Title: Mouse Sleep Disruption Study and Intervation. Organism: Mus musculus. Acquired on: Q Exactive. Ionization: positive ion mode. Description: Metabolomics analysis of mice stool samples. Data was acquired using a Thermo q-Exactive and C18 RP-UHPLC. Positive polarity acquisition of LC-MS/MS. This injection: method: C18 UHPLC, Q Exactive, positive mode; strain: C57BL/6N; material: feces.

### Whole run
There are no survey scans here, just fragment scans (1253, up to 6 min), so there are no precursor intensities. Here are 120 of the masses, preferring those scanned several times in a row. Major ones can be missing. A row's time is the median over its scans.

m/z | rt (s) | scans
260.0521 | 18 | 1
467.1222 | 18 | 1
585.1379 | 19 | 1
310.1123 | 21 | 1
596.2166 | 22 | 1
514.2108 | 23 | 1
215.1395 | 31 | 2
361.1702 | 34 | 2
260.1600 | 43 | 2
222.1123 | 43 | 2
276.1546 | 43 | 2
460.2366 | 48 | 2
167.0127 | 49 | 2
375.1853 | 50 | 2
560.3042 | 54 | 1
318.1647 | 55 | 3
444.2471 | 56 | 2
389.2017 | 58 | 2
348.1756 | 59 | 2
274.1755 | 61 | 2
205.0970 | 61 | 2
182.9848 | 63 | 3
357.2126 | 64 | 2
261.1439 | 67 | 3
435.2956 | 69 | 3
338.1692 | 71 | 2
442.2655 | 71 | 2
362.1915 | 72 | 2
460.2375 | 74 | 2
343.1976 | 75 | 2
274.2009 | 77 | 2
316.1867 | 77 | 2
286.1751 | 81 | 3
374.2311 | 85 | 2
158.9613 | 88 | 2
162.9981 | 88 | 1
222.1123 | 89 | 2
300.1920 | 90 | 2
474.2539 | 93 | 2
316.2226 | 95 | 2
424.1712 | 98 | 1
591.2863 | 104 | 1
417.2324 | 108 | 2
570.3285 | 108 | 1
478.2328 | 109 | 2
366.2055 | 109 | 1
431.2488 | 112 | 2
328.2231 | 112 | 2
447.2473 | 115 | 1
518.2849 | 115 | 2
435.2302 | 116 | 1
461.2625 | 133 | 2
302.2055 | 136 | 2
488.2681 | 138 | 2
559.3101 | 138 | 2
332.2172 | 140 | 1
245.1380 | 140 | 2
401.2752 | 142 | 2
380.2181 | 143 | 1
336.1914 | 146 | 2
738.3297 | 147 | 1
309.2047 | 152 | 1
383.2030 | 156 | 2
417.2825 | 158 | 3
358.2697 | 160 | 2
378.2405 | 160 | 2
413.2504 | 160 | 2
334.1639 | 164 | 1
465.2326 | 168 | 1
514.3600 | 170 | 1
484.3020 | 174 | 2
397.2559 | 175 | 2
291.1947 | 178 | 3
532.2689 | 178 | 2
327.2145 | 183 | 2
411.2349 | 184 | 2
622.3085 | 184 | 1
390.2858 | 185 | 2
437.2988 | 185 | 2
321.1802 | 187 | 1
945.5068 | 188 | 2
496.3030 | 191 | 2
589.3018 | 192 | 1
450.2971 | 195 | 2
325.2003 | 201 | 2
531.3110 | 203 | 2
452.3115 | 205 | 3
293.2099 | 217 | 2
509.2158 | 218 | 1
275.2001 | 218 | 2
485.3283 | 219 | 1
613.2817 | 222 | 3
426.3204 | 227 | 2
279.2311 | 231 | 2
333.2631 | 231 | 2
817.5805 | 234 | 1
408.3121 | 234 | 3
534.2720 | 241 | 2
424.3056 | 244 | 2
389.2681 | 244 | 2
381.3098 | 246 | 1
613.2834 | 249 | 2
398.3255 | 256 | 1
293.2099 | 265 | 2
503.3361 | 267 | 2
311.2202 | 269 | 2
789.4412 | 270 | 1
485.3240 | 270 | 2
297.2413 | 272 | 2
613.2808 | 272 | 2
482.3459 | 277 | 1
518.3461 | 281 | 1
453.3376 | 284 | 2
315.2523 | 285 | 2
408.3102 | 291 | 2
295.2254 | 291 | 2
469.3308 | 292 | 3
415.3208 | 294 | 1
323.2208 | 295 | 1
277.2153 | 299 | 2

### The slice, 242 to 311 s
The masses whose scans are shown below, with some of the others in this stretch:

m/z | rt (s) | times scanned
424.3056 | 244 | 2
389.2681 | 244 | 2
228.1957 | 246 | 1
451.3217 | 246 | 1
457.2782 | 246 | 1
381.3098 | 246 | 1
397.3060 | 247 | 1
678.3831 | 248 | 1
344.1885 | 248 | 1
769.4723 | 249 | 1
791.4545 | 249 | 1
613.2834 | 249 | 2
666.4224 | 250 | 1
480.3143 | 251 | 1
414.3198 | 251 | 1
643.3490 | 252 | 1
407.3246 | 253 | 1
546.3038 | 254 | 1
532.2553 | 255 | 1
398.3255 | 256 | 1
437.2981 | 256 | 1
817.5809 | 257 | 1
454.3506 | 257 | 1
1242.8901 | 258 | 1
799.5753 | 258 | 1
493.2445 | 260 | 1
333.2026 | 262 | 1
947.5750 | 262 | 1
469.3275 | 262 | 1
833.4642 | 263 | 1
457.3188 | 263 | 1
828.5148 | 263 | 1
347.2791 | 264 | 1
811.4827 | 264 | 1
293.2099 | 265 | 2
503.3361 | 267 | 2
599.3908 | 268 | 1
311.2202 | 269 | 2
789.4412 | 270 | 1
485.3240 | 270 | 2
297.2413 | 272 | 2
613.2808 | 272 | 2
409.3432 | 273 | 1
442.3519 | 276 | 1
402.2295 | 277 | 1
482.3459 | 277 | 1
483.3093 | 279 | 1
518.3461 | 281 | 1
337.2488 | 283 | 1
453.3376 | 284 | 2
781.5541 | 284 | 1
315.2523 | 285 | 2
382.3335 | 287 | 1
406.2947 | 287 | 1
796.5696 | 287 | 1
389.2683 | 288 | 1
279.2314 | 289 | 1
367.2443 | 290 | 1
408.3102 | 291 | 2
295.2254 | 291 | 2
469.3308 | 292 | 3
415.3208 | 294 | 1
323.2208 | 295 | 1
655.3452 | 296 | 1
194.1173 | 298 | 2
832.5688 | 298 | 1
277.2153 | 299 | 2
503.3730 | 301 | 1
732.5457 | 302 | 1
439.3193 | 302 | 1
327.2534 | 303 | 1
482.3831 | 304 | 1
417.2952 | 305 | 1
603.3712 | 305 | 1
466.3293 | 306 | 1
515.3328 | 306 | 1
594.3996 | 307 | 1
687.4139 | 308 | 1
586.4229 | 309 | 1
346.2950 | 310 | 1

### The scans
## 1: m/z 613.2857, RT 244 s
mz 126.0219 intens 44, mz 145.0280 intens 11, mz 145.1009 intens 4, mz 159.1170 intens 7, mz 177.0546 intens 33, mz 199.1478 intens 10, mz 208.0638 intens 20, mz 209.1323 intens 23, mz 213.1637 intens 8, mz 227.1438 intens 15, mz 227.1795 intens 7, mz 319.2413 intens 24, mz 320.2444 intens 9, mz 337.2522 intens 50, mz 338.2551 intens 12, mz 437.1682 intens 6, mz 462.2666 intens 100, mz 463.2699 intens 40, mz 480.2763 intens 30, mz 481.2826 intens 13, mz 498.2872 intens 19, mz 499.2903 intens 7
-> Tentatively 3-Sulfocholyltaurine, CC(CCC(=O)NCCS(=O)(=O)O)C1CCC2C3C(O)CC4CC(OS(=O)(=O)O)CCC4(C)C3CC(O)C12C or a related isomer (C26H45NO10S2, [M+NH4]+).
Peaks: 126.0219 C2H8NO3S+; 145.0280 C9H5O2+; 159.1170 C12H15+; 177.0546 C10H9O3+; 199.1478 C15H19+; 208.0638 C7H14NO4S+; 213.1637 C16H21+; 227.1438 C16H19O+; 227.1795 C17H23+; 437.1682 C19H33O7S2+ (C7H16N2O3 lost); 462.2666 C22H40NO9+ (C4H9NOS2 lost)
Structure candidates for C26H45NO10S2 [M+NH4]+, most likely first: 0.23 3-Sulfocholyltaurine, CC(CCC(=O)NCCS(=O)(=O)O)C1CCC2C3C(O)CC4CC(OS(=O)(=O)O)CCC4(C)C3CC(O)C12C; 0.14 CC(CCC(=O)NCCS(=O)(=O)O)C1CCC2C3C(OS(=O)(=O)O)CC4CC(O)CCC4(C)C3CC(O)C12C; 0.03 CC(CCC(=O)NCCS(=O)(=O)O)C1CCC2C3C(O)CC4CC(O)CCC4(C)C3CC(OS(=O)(=O)O)C12C (in silico); 0.60 something else

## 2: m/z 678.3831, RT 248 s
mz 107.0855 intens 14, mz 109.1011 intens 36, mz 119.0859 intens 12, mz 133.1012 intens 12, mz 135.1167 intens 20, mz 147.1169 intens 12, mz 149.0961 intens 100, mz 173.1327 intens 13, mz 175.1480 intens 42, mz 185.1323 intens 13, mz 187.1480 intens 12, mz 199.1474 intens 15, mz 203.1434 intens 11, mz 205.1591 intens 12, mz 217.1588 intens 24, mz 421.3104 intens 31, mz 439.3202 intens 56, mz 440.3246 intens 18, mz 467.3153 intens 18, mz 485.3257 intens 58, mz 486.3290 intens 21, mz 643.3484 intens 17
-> The ion is C36H56NO11+.
Peaks: 107.0855 C8H11+; 109.1011 C8H13+; 119.0859 C9H11+; 133.1012 C10H13+; 135.1167 C10H15+; 147.1169 C11H15+; 149.0961 C10H13O+; 173.1327 C13H17+; 175.1480 C13H19+; 185.1323 C14H17+; 187.1480 C14H19+; 199.1474 C15H19+; 203.1434 C14H19O+; 205.1591 C14H21O+; 217.1588 C15H21O+; 421.3104 C29H41O2+; 439.3202 C29H43O3+; 467.3153 C30H43O4+; 485.3257 C30H45O5+ (C6H11NO6 lost); 643.3484 C36H51O10+ (H2O + NH3 lost)

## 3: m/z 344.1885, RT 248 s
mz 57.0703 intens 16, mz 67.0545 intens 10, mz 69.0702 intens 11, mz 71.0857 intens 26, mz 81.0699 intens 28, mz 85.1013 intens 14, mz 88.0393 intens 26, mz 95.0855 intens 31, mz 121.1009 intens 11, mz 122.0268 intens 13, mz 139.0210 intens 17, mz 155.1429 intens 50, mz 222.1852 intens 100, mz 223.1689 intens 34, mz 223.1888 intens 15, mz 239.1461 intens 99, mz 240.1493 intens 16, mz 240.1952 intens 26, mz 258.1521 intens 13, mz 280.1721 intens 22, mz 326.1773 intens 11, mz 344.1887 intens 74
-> C17H30NO4S+; most likely C17H29NO4S as [M+H]+. No structure assigned. Class: Carboxylic acids and derivatives.
Peaks: 57.0703 C4H9+; 67.0545 C5H7+; 69.0702 C5H9+; 71.0857 C5H11+; 81.0699 C6H9+; 85.1013 C6H13+; 88.0393 C3H6NO2+; 95.0855 C7H11+; 121.1009 C9H13+; 122.0268 C3H8NO2S+; 139.0210 C7H7OS+; 155.1429 C10H19O+ (C7H11NO3S lost); 222.1852 C14H24NO+ (C3H6O3S lost); 223.1689 C14H23O2+ (C3H7NO2S lost); 239.1461 C14H23OS+ (C3H7NO3 lost); 240.1952 C14H26NO2+ (C3H4O2S lost); 258.1521 C13H24NO2S+ (C4H6O2 lost); 280.1721 C16H26NOS+ (CH2O2 + H2O lost); 326.1773 C17H28NO3S+ (H2O lost); 344.1887 C17H30NO4S+ (precursor)

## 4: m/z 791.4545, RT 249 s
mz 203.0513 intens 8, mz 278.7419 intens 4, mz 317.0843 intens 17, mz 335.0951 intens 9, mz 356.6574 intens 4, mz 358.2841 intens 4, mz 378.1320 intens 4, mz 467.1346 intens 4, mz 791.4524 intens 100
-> Ion formula probably C41H68NaO13+.
Peaks: 203.0513 C6H12NaO6+; 317.0843 C11H18NaO9+; 378.1320 C19H22O8+•; 791.4524 C41H68NaO13+ (precursor)
Structure candidates for C41H68O13 [M+Na]+, most likely first: 0.09 CC1(C)CC2C3=CCC4C5(C)CCC(O)C(C)(CO)C5CCC4(C)C3(C)CCC2(C)C(OC2OCC(O)C(OC3OC(CO)C(O)C(O)C3O)C2O)C1O; 0.05 CC(C)=CCCC(C)(O)C1C(=O)CC2(C)C1CCC1C3(CO)CCC(OC4OC(CO)C(O)C(O)C4OC4OCC(O)C(O)C4O)C(C)(C)C3CCC12C; 0.04 CC(C)=CCCC(C)(O)C1C(=O)CC2(C)C1CCC1C3(CO)CCC(OC4OC(COC5OCC(O)C(O)C5O)C(O)C(O)C4O)C(C)(C)C3CCC12C; 0.82 something else

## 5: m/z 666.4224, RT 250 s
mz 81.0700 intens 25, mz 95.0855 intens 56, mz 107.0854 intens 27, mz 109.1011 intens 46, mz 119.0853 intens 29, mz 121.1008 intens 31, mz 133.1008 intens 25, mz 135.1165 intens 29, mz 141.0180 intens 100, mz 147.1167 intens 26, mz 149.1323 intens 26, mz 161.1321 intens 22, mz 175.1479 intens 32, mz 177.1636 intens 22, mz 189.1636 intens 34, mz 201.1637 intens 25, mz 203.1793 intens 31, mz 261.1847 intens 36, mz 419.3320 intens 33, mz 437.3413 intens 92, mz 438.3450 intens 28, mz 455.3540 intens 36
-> The ion is C36H60NO10+. Class: Prenol lipids.
Peaks: 81.0700 C6H9+; 95.0855 C7H11+; 107.0854 C8H11+; 109.1011 C8H13+; 119.0853 C9H11+; 121.1008 C9H13+; 133.1008 C10H13+; 135.1165 C10H15+; 141.0180 C6H5O4+; 147.1167 C11H15+; 149.1323 C11H17+; 161.1321 C12H17+; 175.1479 C13H19+; 177.1636 C13H21+; 189.1636 C14H21+; 201.1637 C15H21+; 203.1793 C15H23+; 261.1847 C17H25O2+; 437.3413 C30H45O2+

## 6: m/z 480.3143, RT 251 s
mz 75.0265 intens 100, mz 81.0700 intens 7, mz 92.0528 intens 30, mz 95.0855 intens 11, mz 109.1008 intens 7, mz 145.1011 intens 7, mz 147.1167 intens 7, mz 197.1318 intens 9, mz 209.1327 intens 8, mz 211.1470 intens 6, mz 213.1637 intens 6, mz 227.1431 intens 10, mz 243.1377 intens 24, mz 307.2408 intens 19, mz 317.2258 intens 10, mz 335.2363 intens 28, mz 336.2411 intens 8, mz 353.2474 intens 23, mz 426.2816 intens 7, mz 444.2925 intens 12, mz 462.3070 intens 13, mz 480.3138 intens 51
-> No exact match. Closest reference: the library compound, CSCCNC1CCC2(C)C(C1)CC(O)C1C2CC(O)C2(C)C(C(C)CCC(=O)O)CCC12 ([M+H]+ 482.3299), shifted by -2.0157 (-H2). That gives C27H45NO4S ([M+H]+). The scaffold is a hypothesis.
Peaks: 75.0265 C3H7S+; 81.0700 C6H9+; 92.0528 C3H10NS+; 95.0855 C7H11+; 109.1008 C8H13+; 145.1011 C11H13+; 147.1167 C11H15+; 197.1318 C15H17+; 209.1327 C16H17+; 211.1470 C16H19+; 213.1637 C16H21+; 227.1431 C16H19O+; 243.1377 C16H19O2+; 317.2258 C24H29+; 335.2363 C24H31O+; 353.2474 C24H33O2+; 444.2925 C27H42NO2S+ (2 H2O lost); 480.3138 C27H46NO4S+ (precursor)

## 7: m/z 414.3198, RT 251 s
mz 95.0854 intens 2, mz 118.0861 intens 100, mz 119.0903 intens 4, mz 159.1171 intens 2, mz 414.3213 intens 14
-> C23H44NO5+; most likely C23H43NO5 as [M+H]+. No structure assigned. A better scan would help confirm this.
Peaks: 118.0861 C5H12NO2+; 414.3213 C23H44NO5+ (precursor)
Structure candidates for C23H43NO5 [M+H]+, most likely first: 0.15 18-[[(1S)-1-carboxybutyl]amino]-18-oxooctadecanoic acid, CCCC(NC(=O)CCCCCCCCCCCCCCCCC(=O)O)C(=O)O; 0.04 CC(C)C(NC(=O)CCCCCCCCCCCCCCCCC(=O)O)C(=O)O (in silico); 0.81 something else

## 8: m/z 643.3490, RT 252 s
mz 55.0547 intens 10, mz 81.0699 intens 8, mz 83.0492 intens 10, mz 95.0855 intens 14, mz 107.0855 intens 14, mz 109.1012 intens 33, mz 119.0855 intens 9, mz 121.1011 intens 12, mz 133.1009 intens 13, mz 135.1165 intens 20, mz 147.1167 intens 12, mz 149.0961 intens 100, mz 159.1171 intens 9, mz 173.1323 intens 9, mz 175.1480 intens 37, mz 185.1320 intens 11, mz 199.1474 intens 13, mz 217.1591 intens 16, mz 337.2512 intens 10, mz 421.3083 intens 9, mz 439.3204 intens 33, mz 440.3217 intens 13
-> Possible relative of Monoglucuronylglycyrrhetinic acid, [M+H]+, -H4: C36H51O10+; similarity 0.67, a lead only. Ranked ion formulas (unconfirmed): C36H51O10+, score 0.15. Fragments with one fitting formula: 173.1323 C13H17+, 159.1171 C12H15+, 147.1167 C11H15+, 135.1165 C10H15+, 133.1009 C10H13+, 121.1011 C9H13+, 119.0855 C9H11+, 109.1012 C8H13+, 107.0855 C8H11+, 95.0855 C7H11+, 81.0699 C6H9+, 55.0547 C4H7+.

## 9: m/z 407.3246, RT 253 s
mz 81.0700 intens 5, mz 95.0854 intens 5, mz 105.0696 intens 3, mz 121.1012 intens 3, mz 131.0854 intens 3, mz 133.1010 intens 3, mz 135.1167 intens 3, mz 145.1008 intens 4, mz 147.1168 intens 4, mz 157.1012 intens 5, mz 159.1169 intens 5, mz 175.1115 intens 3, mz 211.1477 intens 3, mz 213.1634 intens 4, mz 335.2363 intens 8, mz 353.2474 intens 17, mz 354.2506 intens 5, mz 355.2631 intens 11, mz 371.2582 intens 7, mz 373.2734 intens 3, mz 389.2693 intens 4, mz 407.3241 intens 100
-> Fragments with one fitting formula: 159.1169 C12H15+, 157.1012 C12H13+, 147.1168 C11H15+, 145.1008 C11H13+, 135.1167 C10H15+, 133.1010 C10H13+, 131.0854 C10H11+, 121.1012 C9H13+, 105.0696 C8H9+, 95.0854 C7H11+, 81.0700 C6H9+.

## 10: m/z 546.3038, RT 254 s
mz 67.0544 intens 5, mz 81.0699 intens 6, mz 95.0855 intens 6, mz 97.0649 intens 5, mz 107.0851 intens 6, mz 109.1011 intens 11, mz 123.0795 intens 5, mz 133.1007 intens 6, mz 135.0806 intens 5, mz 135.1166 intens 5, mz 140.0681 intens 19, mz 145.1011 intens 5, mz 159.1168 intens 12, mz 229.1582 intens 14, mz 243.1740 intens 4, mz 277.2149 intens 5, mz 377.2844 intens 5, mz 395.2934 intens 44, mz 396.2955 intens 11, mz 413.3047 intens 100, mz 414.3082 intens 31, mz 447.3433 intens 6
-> Ranked ion formulas (unconfirmed): C28H45NNaO8+, score 0.14. Fragments with one fitting formula: 159.1168 C12H15+, 135.1166 C10H15+, 133.1007 C10H13+, 109.1011 C8H13+, 107.0851 C8H11+, 95.0855 C7H11+, 81.0699 C6H9+.

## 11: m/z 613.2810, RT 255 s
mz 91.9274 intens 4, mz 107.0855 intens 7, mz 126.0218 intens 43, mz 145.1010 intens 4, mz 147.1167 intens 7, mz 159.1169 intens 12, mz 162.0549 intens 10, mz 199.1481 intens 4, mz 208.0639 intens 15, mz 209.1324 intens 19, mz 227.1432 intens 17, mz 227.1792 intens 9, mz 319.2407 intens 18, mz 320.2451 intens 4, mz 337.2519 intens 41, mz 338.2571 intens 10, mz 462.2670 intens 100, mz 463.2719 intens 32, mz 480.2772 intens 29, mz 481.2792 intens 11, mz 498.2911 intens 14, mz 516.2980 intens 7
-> Tentatively 3-Sulfocholyltaurine, CC(CCC(=O)NCCS(=O)(=O)O)C1CCC2C3C(O)CC4CC(OS(=O)(=O)O)CCC4(C)C3CC(O)C12C or a related isomer (C26H45NO10S2, [M+NH4]+).
Peaks: 107.0855 C8H11+; 126.0218 C2H8NO3S+; 145.1010 C11H13+; 147.1167 C11H15+; 159.1169 C12H15+; 162.0549 C9H8NO2+; 199.1481 C15H19+; 208.0639 C7H14NO4S+; 227.1432 C16H19O+; 227.1792 C17H23+; 462.2670 C22H40NO9+ (C4H9NOS2 lost); 480.2772 C22H42NO10+ (C4H7NS2 lost); 498.2911 C23H48NO6S2+ (C3HNO4 lost); 516.2980 C26H46NO7S+ (H3NO3S lost)
Structure candidates for C26H45NO10S2 [M+NH4]+, most likely first: 0.24 3-Sulfocholyltaurine, CC(CCC(=O)NCCS(=O)(=O)O)C1CCC2C3C(O)CC4CC(OS(=O)(=O)O)CCC4(C)C3CC(O)C12C; 0.14 CC(CCC(=O)NCCS(=O)(=O)O)C1CCC2C3C(OS(=O)(=O)O)CC4CC(O)CCC4(C)C3CC(O)C12C; 0.03 CC(CCC(=O)NCCS(=O)(=O)O)C1CCC2C3C(O)CC4CC(O)CCC4(C)C3CC(OS(=O)(=O)O)C12C (in silico); 0.59 something else

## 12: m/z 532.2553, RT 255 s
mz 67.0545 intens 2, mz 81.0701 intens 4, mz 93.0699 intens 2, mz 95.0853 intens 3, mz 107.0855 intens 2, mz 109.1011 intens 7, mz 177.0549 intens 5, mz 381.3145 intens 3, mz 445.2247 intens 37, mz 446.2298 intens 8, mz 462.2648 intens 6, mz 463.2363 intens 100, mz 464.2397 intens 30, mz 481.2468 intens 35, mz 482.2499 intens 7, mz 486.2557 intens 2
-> Ranked ion formulas (unconfirmed): C28H38NO9+, score 0.12. Fragments with one fitting formula: 109.1011 C8H13+.

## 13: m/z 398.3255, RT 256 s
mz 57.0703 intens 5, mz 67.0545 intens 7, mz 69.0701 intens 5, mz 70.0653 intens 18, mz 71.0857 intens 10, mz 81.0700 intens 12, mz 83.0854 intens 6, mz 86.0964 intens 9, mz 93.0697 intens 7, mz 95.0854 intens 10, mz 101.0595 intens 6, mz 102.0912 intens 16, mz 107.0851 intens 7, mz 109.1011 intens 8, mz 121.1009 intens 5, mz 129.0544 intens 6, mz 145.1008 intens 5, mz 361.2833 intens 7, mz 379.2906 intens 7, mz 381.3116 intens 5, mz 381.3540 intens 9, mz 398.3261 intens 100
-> The ion is C23H44NO4+. A better scan would help confirm this.
Peaks: 57.0703 C4H9+; 67.0545 C5H7+; 69.0701 C5H9+; 70.0653 C4H8N+; 71.0857 C5H11+; 81.0700 C6H9+; 83.0854 C6H11+; 86.0964 C5H12N+; 93.0697 C7H9+; 95.0854 C7H11+; 101.0595 C5H9O2+; 102.0912 C5H12NO+; 107.0851 C8H11+; 109.1011 C8H13+; 121.1009 C9H13+; 129.0544 C6H9O3+; 145.1008 C11H13+; 398.3261 C23H44NO4+ (precursor)

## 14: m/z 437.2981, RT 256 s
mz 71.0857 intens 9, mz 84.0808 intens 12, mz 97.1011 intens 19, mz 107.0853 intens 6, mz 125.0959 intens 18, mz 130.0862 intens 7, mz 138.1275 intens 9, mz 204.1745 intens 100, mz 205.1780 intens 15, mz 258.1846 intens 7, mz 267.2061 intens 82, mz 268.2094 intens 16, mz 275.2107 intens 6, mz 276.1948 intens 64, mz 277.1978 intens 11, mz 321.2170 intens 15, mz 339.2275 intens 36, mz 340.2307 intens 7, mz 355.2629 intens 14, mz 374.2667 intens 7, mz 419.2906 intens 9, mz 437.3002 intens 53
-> Ion formula probably C24H41N2O5+.
Peaks: 71.0857 C5H11+; 84.0808 C5H10N+; 97.1011 C7H13+; 107.0853 C8H11+; 125.0959 C8H13O+; 130.0862 C6H12NO2+; 138.1275 C9H16N+; 204.1745 C14H22N+; 258.1846 C17H24NO+ (C7H17NO4 lost); 267.2061 C15H27N2O2+ (C9H14O3 lost); 275.2107 C17H27N2O+ (C7H14O4 lost); 276.1948 C17H26NO2+ (C7H15NO3 lost); 321.2170 C18H29N2O3+ (C6H12O2 lost); 339.2275 C18H31N2O4+ (C6H10O lost); 374.2667 C23H36NO3+ (CH5NO2 lost); 419.2906 C24H39N2O4+ (H2O lost); 437.3002 C24H41N2O5+ (precursor)

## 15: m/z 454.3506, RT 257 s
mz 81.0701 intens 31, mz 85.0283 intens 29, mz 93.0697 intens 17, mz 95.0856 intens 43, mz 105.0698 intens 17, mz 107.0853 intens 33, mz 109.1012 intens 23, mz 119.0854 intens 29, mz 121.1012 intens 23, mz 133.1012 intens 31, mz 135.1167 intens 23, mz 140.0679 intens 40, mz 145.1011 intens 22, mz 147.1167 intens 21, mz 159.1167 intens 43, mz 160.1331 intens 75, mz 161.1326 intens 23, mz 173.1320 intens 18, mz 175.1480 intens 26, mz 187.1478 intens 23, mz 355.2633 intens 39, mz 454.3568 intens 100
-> Ranked ion formulas (unconfirmed): C26H48NO5+, score 0.78. Assuming C26H48NO5+: fragment formulas: 355.2633 C24H35O2+, 187.1478 C14H19+, 175.1480 C13H19+, 173.1320 C13H17+, 161.1326 C12H17+, 160.1331 C8H18NO2+, 159.1167 C12H15+, 147.1167 C11H15+, 145.1011 C11H13+, 135.1167 C10H15+, 133.1012 C10H13+, 121.1012 C9H13+, 119.0854 C9H11+, 109.1012 C8H13+, 107.0853 C8H11+, 105.0698 C8H9+, 95.0856 C7H11+, 93.0697 C7H9+, 85.0283 C4H5O2+, 81.0701 C6H9+.

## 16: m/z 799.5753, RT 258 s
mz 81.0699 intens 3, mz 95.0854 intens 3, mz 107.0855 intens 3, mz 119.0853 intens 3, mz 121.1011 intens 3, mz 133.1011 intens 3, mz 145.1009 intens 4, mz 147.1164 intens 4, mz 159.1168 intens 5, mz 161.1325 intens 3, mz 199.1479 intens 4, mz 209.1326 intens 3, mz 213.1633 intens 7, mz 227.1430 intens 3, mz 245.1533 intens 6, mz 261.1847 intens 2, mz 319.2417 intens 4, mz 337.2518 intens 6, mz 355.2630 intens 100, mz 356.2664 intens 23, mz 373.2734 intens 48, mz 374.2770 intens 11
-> Ion formula probably C48H79O9+. This ion alone may not settle the call.
Peaks: 145.1009 C11H13+; 159.1168 C12H15+; 213.1633 C16H21+; 245.1533 C16H21O2+; 337.2518 C24H33O+; 355.2630 C24H35O2+; 373.2734 C24H37O3+

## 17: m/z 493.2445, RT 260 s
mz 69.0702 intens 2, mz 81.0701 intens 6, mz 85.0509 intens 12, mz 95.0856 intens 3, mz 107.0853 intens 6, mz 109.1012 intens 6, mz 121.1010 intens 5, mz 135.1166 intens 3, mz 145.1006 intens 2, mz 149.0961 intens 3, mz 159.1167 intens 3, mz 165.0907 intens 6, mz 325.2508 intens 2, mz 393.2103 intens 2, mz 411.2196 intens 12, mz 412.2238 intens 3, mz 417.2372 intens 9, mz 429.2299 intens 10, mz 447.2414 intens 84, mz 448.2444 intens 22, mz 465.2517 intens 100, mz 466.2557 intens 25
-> Ranked ion formulas (unconfirmed): C27H33N4O5+, score 0.11. Losses from the precursor: CO to 465.2517, CH2O2 to 447.2414. Fragments with one fitting formula: 109.1012 C8H13+, 107.0853 C8H11+, 81.0701 C6H9+.

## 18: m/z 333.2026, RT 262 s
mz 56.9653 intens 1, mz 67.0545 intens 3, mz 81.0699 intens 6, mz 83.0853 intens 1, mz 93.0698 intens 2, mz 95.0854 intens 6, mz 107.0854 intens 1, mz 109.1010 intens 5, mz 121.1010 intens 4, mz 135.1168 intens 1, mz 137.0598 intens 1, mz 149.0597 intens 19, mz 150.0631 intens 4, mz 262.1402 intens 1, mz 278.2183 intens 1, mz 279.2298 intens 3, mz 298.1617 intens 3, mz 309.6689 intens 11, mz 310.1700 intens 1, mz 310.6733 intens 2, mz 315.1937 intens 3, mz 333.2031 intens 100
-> C18H30NaO4+; most likely C18H30O4 as [M+Na]+. No structure assigned.
Peaks: 67.0545 C5H7+; 81.0699 C6H9+; 83.0853 C6H11+; 93.0698 C7H9+; 95.0854 C7H11+; 107.0854 C8H11+; 109.1010 C8H13+; 121.1010 C9H13+; 135.1168 C10H15+ (C8H15NaO4 lost); 137.0598 C8H9O2+ (C10H21NaO2 lost); 149.0597 C9H9O2+; 315.1937 C18H28NaO3+ (H2O lost); 333.2031 C18H30NaO4+ (precursor)

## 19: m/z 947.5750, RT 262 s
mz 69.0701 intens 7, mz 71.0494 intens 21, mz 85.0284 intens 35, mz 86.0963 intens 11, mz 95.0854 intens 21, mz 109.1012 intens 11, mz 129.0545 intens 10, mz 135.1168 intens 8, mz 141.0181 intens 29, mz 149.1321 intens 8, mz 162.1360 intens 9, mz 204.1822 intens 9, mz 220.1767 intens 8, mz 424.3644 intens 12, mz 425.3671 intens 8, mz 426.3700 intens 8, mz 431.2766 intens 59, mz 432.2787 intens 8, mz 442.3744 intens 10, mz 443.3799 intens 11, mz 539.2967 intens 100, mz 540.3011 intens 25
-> Fragments with one fitting formula: 149.1321 C11H17+, 135.1168 C10H15+, 109.1012 C8H13+, 95.0854 C7H11+, 86.0963 C5H12N+, 85.0284 C4H5O2+, 71.0494 C4H7O+, 69.0701 C5H9+.

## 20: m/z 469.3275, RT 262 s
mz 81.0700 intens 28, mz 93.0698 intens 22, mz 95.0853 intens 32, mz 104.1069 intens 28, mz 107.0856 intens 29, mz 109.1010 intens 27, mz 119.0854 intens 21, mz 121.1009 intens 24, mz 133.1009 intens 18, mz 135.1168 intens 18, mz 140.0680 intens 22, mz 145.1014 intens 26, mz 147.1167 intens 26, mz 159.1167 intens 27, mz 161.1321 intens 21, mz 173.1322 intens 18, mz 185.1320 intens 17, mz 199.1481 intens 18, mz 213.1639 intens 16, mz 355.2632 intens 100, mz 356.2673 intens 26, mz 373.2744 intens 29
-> Ion formula probably C30H45O4+. A better scan would help confirm this.
Peaks: 81.0700 C6H9+; 93.0698 C7H9+; 95.0853 C7H11+; 107.0856 C8H11+; 109.1010 C8H13+; 119.0854 C9H11+; 121.1009 C9H13+; 133.1009 C10H13+; 135.1168 C10H15+; 145.1014 C11H13+; 147.1167 C11H15+; 159.1167 C12H15+; 161.1321 C12H17+; 173.1322 C13H17+; 185.1320 C14H17+; 199.1481 C15H19+; 213.1639 C16H21+; 355.2632 C24H35O2+ (C6H10O2 lost); 373.2744 C24H37O3+ (C6H8O lost)

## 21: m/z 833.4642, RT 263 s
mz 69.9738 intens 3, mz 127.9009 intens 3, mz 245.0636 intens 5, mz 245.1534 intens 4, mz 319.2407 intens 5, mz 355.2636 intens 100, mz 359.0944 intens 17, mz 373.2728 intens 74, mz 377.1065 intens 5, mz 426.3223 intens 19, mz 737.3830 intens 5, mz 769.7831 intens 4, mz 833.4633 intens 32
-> C43H70NaO14+; most likely C43H70O14 as [M+Na]+. No structure assigned. Class: Prenol lipids. This ion alone may not settle the call.
Peaks: 245.0636 C8H14NaO7+; 245.1534 C16H21O2+; 355.2636 C24H35O2+; 359.0944 C13H20NaO10+; 833.4633 C43H70NaO14+ (precursor)

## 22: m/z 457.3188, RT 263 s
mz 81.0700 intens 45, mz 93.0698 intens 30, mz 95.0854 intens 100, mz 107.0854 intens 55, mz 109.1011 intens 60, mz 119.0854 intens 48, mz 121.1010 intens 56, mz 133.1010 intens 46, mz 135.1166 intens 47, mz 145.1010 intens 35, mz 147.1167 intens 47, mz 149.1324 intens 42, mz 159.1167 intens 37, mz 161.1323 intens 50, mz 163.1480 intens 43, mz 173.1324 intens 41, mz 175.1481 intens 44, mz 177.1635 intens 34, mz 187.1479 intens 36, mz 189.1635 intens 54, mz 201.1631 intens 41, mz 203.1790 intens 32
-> Ranked ion formulas (unconfirmed): C31H41N2O+, score 0.09; C24H46N2O4P+, score 0.08. Fragments with one fitting formula: 173.1324 C13H17+, 163.1480 C12H19+, 161.1323 C12H17+, 159.1167 C12H15+, 149.1324 C11H17+, 147.1167 C11H15+, 145.1010 C11H13+, 135.1166 C10H15+, 133.1010 C10H13+, 121.1010 C9H13+, 119.0854 C9H11+, 109.1011 C8H13+, 107.0854 C8H11+, 95.0854 C7H11+, 93.0698 C7H9+, 81.0700 C6H9+.

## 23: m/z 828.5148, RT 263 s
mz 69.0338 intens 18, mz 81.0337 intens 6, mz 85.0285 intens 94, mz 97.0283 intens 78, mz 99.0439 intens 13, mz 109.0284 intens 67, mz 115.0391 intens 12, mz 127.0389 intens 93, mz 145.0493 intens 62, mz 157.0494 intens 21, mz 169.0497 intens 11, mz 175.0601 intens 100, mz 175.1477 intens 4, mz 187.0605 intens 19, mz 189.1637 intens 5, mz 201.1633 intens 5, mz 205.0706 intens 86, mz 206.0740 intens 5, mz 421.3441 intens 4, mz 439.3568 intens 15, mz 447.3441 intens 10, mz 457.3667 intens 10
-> Elutes with scan 21, and together they fit one molecule, C43H70O14, as [M+Na]+ there and [M+NH4]+ here. That would make the ion C43H74NO14+.
Peaks: 69.0338 C4H5O+; 81.0337 C5H5O+; 85.0285 C4H5O2+; 97.0283 C5H5O2+; 99.0439 C5H7O2+; 109.0284 C6H5O2+; 115.0391 C5H7O3+; 127.0389 C6H7O3+; 145.0493 C6H9O4+; 157.0494 C7H9O4+; 169.0497 C8H9O4+; 175.0601 C7H11O5+; 175.1477 C13H19+; 187.0605 C8H11O5+; 189.1637 C14H21+; 201.1633 C15H21+; 205.0706 C8H13O6+; 421.3441 C30H45O+; 439.3568 C30H47O2+; 447.3441 C28H47O4+; 457.3667 C30H49O3+

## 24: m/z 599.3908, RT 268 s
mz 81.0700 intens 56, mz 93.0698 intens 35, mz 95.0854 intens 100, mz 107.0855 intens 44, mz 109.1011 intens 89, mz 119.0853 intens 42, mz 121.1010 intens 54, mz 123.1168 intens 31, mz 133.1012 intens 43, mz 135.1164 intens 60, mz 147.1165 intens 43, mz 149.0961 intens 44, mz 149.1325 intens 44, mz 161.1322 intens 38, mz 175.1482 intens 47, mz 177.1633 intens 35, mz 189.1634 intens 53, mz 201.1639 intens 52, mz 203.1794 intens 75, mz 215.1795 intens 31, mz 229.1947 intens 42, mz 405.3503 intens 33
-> C36H55O7+; most likely C36H58O9 as [M+H-2H2O]+. No structure assigned.
Peaks: 81.0700 C6H9+; 93.0698 C7H9+; 95.0854 C7H11+; 107.0855 C8H11+; 109.1011 C8H13+; 119.0853 C9H11+; 121.1010 C9H13+; 123.1168 C9H15+; 133.1012 C10H13+; 135.1164 C10H15+; 147.1165 C11H15+; 149.0961 C10H13O+; 149.1325 C11H17+; 161.1322 C12H17+; 175.1482 C13H19+; 177.1633 C13H21+; 189.1634 C14H21+; 201.1639 C15H21+; 203.1794 C15H23+; 215.1795 C16H23+; 229.1947 C17H25+; 405.3503 C30H45+ (C6H10O7 lost)
Structure candidates for C36H58O9 [M+H-2H2O]+, most likely first: 0.24 soyasapogenol B 3-O-beta-glucuronide, CC1(C)CC(O)C2(C)CCC3(C)C(=CCC4C5(C)CCC(OC6OC(C(=O)O)C(O)C(O)C6O)C(C)(CO)C5CCC43C)C2C1; 0.76 something else

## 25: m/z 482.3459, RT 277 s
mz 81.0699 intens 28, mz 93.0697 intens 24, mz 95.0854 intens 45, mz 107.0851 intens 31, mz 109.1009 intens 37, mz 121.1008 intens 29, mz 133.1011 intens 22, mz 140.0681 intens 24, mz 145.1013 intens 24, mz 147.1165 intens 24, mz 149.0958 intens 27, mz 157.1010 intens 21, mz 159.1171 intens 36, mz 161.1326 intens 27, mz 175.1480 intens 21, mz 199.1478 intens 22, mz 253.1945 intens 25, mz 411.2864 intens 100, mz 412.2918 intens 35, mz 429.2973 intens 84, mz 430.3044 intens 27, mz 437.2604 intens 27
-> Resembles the [M+NH4]+ spectrum of a known compound (CCC1C(O)C2C(CC(O)C3(C)C(C(C)CC(C)C(=O)O)CCC23)C2(C)CCC(O)CC12, m/z 468.3684); the precursor differs by +O -H2. Formula C27H44O6, [M+NH4]+. Treat the relationship as a lead only.
Peaks: 81.0699 C6H9+; 93.0697 C7H9+; 95.0854 C7H11+; 107.0851 C8H11+; 109.1009 C8H13+; 121.1008 C9H13+; 133.1011 C10H13+; 145.1013 C11H13+; 147.1165 C11H15+; 149.0958 C10H13O+; 157.1010 C12H13+; 159.1171 C12H15+; 161.1326 C12H17+; 175.1480 C13H19+; 199.1478 C15H19+; 253.1945 C19H25+; 411.2864 C27H39O3+; 429.2973 C27H41O4+ (2 H2O + NH3 lost)

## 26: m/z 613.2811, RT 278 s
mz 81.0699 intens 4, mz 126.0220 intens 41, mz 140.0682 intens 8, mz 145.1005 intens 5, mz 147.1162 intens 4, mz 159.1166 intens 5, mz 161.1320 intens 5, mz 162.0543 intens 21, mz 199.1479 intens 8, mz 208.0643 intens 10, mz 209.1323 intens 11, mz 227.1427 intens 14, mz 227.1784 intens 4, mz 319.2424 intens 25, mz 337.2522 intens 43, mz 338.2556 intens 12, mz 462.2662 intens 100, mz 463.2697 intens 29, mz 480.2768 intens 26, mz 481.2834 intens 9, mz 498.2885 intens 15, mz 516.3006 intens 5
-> Tentatively 3-Sulfocholyltaurine, CC(CCC(=O)NCCS(=O)(=O)O)C1CCC2C3C(O)CC4CC(OS(=O)(=O)O)CCC4(C)C3CC(O)C12C or a related isomer (C26H45NO10S2, [M+NH4]+). Class: Steroids and steroid derivatives.
Peaks: 81.0699 C6H9+; 126.0220 C2H8NO3S+; 145.1005 C11H13+; 147.1162 C11H15+; 159.1166 C12H15+; 161.1320 C12H17+; 162.0543 C9H8NO2+; 199.1479 C15H19+; 208.0643 C7H14NO4S+; 227.1427 C16H19O+; 227.1784 C17H23+; 481.2834 C23H45O8S+ (C3H4N2O2S lost); 498.2885 C23H48NO6S2+ (C3HNO4 lost); 516.3006 C26H46NO7S+ (H3NO3S lost)
Structure candidates for C26H45NO10S2 [M+NH4]+, most likely first: 0.23 3-Sulfocholyltaurine, CC(CCC(=O)NCCS(=O)(=O)O)C1CCC2C3C(O)CC4CC(OS(=O)(=O)O)CCC4(C)C3CC(O)C12C; 0.14 CC(CCC(=O)NCCS(=O)(=O)O)C1CCC2C3C(OS(=O)(=O)O)CC4CC(O)CCC4(C)C3CC(O)C12C; 0.03 CC(CCC(=O)NCCS(=O)(=O)O)C1CCC2C3C(O)CC4CC(O)CCC4(C)C3CC(OS(=O)(=O)O)C12C (in silico); 0.60 something else

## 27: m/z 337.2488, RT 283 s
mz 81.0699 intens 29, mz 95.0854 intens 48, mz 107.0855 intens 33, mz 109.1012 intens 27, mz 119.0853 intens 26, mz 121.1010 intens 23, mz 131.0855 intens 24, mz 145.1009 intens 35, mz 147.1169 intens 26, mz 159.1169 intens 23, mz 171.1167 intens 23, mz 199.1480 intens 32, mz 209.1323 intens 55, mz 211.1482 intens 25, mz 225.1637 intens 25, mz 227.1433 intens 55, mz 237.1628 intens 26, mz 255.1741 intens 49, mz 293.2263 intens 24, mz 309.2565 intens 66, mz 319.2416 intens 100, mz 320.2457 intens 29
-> Fragments with one fitting formula: 171.1167 C13H15+, 159.1169 C12H15+, 147.1169 C11H15+, 145.1009 C11H13+, 131.0855 C10H11+, 121.1010 C9H13+, 119.0853 C9H11+, 109.1012 C8H13+, 107.0855 C8H11+, 95.0854 C7H11+, 81.0699 C6H9+.

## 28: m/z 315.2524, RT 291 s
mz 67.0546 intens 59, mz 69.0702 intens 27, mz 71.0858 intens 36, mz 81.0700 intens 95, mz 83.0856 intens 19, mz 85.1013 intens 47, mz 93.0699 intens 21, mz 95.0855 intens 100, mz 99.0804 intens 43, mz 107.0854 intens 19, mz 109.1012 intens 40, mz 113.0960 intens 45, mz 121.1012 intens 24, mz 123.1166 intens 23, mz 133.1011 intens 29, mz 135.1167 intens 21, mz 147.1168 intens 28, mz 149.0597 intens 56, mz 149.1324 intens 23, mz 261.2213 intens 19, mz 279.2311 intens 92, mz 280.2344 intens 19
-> C18H35O4+; most likely C18H34O4 as [M+H]+. No structure assigned.
Peaks: 67.0546 C5H7+; 69.0702 C5H9+; 71.0858 C5H11+; 81.0700 C6H9+; 83.0856 C6H11+; 85.1013 C6H13+; 93.0699 C7H9+; 95.0855 C7H11+; 99.0804 C6H11O+; 107.0854 C8H11+; 109.1012 C8H13+; 113.0960 C7H13O+; 121.1012 C9H13+; 123.1166 C9H15+ (C9H20O4 lost); 133.1011 C10H13+; 135.1167 C10H15+; 147.1168 C11H15+; 149.1324 C11H17+; 261.2213 C18H29O+ (3 H2O lost); 279.2311 C18H31O2+ (2 H2O lost)

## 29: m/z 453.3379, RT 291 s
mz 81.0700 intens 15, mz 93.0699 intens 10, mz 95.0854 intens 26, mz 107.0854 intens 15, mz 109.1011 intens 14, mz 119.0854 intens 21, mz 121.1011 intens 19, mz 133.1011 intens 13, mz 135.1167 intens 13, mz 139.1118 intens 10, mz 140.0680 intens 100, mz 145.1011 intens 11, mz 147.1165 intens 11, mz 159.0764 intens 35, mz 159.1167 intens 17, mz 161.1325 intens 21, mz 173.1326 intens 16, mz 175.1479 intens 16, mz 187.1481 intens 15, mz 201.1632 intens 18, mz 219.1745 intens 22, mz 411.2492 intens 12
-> The ion is C30H45O3+.
Peaks: 81.0700 C6H9+; 93.0699 C7H9+; 95.0854 C7H11+; 107.0854 C8H11+; 109.1011 C8H13+; 119.0854 C9H11+; 121.1011 C9H13+; 133.1011 C10H13+; 135.1167 C10H15+; 139.1118 C9H15O+; 145.1011 C11H13+; 147.1165 C11H15+; 159.1167 C12H15+; 161.1325 C12H17+; 173.1326 C13H17+; 175.1479 C13H19+; 187.1481 C14H19+; 201.1632 C15H21+; 219.1745 C15H23O+

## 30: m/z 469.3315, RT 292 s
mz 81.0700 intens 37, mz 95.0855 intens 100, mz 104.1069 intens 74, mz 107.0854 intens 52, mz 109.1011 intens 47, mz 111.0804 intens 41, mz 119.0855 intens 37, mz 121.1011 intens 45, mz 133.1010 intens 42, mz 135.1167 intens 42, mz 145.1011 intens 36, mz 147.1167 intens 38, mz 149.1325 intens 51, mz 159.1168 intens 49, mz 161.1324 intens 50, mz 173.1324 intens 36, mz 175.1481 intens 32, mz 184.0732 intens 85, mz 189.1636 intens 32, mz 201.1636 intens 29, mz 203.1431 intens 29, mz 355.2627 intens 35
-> Fragments with one fitting formula: 173.1324 C13H17+, 161.1324 C12H17+, 159.1168 C12H15+, 149.1325 C11H17+, 147.1167 C11H15+, 145.1011 C11H13+, 135.1167 C10H15+, 133.1010 C10H13+, 121.1011 C9H13+, 119.0855 C9H11+, 109.1011 C8H13+, 107.0854 C8H11+, 104.1069 C5H14NO+, 95.0855 C7H11+, 81.0700 C6H9+.

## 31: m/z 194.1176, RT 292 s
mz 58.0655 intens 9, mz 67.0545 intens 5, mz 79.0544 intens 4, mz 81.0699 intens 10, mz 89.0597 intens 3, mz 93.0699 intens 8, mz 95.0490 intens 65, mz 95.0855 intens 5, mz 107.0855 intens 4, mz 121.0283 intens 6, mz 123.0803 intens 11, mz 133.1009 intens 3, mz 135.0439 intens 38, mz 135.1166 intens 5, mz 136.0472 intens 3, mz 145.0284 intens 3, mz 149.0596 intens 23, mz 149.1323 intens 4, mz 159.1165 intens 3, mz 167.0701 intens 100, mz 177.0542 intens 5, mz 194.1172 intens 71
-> The ion is C11H16NO2+.
Peaks: 58.0655 C3H8N+ (C8H8O2 lost); 67.0545 C5H7+ (C6H9NO2 lost); 81.0699 C6H9+ (C5H7NO2 lost); 93.0699 C7H9+ (C4H7NO2 lost); 95.0490 C6H7O+ (C5H9NO lost); 95.0855 C7H11+ (C4H5NO2 lost); 107.0855 C8H11+ (C3H5NO2 lost); 121.0283 C7H5O2+ (C4H11N lost); 123.0803 C8H11O+ (C3H5NO lost); 135.0439 C8H7O2+ (C3H9N lost); 135.1166 C10H15+ (CHNO2 lost); 149.0596 C9H9O2+ (C2H7N lost); 194.1172 C11H16NO2+ (precursor)

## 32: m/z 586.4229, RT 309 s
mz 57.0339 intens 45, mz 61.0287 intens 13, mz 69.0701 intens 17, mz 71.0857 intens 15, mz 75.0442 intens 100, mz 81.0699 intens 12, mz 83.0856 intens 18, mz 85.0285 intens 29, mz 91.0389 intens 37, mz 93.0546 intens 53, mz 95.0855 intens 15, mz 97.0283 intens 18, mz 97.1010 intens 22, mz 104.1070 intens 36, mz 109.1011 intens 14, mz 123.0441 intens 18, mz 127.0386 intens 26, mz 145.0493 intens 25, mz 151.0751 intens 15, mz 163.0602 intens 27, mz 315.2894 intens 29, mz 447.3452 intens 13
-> Fragments with one fitting formula: 123.0441 C7H7O2+, 109.1011 C8H13+, 104.1070 C5H14NO+, 97.1010 C7H13+, 95.0855 C7H11+, 93.0546 C3H9O3+, 91.0389 C3H7O3+, 85.0285 C4H5O2+, 83.0856 C6H11+, 81.0699 C6H9+, 75.0442 C3H7O2+, 71.0857 C5H11+, 69.0701 C5H9+, 61.0287 C2H5O2+, 57.0339 C3H5O+.

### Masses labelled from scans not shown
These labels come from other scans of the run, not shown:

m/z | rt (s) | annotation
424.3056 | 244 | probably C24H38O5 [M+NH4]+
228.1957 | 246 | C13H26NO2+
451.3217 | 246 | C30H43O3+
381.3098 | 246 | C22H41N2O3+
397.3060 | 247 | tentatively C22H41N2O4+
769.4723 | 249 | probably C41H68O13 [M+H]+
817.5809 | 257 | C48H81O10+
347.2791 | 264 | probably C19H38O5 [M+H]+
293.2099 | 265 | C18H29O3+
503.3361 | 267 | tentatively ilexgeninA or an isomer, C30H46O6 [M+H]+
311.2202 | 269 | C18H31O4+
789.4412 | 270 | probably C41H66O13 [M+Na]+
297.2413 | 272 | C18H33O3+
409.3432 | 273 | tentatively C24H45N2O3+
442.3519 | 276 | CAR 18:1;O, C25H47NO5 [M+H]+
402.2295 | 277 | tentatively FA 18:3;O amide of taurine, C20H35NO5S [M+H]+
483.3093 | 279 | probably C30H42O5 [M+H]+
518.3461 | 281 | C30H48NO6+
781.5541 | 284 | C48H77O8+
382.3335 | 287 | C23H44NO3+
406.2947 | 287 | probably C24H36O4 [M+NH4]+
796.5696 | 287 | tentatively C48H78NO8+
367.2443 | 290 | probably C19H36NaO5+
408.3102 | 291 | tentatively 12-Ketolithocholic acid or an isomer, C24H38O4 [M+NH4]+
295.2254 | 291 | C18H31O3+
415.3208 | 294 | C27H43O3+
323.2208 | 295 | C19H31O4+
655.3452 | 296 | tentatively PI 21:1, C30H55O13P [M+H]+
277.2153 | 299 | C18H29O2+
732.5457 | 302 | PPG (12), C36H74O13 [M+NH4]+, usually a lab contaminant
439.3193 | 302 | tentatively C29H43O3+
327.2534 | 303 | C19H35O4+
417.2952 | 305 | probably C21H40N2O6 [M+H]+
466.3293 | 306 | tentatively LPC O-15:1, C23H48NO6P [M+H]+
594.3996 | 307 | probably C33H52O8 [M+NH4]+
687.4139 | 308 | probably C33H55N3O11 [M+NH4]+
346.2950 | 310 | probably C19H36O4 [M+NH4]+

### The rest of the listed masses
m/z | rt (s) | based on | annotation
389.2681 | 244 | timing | probably [M+H-H2O]+ of the molecule that gives 424.3056 (C24H38O5)
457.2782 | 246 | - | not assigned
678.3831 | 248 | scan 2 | C36H56NO11+
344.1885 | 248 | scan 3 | probably C17H29NO4S [M+H]+
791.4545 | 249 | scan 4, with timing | probably [M+Na]+ of the molecule that gives 769.4723 (C41H68O13)
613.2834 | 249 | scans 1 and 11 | tentatively 3-Sulfocholyltaurine or an isomer, C26H45NO10S2 [M+NH4]+
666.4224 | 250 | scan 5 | C36H60NO10+
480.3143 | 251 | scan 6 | probably C27H45NO4S [M+H]+
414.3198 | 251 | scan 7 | probably C23H43NO5 [M+H]+
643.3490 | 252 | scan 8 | not assigned
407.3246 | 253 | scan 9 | not assigned
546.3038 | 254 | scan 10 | not assigned
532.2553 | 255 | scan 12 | not assigned
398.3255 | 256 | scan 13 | probably C23H44NO4+
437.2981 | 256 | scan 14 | tentatively C24H41N2O5+
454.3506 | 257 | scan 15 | not assigned
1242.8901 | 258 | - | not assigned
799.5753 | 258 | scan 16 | tentatively C48H79O9+
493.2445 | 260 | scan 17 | not assigned
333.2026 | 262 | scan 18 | probably C18H30O4 [M+Na]+
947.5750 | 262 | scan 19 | not assigned
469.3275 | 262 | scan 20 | tentatively C30H45O4+
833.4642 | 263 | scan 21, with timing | probably [M+Na]+ of the molecule that gives 828.5148 (C43H70O14)
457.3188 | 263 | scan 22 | not assigned
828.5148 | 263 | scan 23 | probably C43H70O14 [M+NH4]+
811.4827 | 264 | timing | probably [M+H]+ of the molecule that gives 828.5148 (C43H70O14)
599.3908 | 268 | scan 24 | probably C36H58O9 [M+H-2H2O]+
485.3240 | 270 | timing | probably [M+H-H2O]+ of the molecule that gives 503.3361 (tentatively ilexgeninA or an isomer)
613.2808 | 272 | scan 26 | tentatively 3-Sulfocholyltaurine or an isomer, C26H45NO10S2 [M+NH4]+
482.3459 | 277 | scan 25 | probably C27H44O6 [M+NH4]+
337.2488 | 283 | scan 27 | not assigned
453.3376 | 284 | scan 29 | C30H45O3+
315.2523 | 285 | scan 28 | probably C18H34O4 [M+H]+
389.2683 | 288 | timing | probably [M+H]+ of the molecule that gives 406.2947 (C24H36O4)
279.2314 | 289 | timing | probably [M+H-2H2O]+ of the molecule that gives 315.2523 (C18H34O4)
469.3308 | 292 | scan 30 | not assigned
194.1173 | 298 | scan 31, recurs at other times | C11H16NO2+ (perhaps background, or a peak's tail)
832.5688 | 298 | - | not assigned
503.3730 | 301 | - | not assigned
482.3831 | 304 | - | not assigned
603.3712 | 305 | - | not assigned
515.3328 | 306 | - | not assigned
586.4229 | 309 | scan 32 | not assigned

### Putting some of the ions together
- At 244 s, 2 masses probably come from one molecule, C24H38O5: 424.3056 [M+NH4]+ and 389.2681 [M+H-H2O]+.
- At 249 s, 2 masses probably come from one molecule, C41H68O13: 769.4723 [M+H]+ and 791.4545 [M+Na]+.
- At 263 s, 3 masses probably come from one molecule, C43H70O14: 828.5148 [M+NH4]+, 811.4827 [M+H]+ and 833.4642 [M+Na]+.
- At 267 s, 2 masses probably come from one molecule, tentatively ilexgeninA or an isomer (C30H46O6): 503.3361 [M+H]+ and 485.3240 [M+H-H2O]+.
- At 285 s, 2 masses probably come from one molecule, C18H34O4: 315.2523 [M+H]+ and 279.2314 [M+H-2H2O]+.
- At 287 s, 2 masses probably come from one molecule, C24H36O4: 406.2947 [M+NH4]+ and 389.2683 [M+H]+.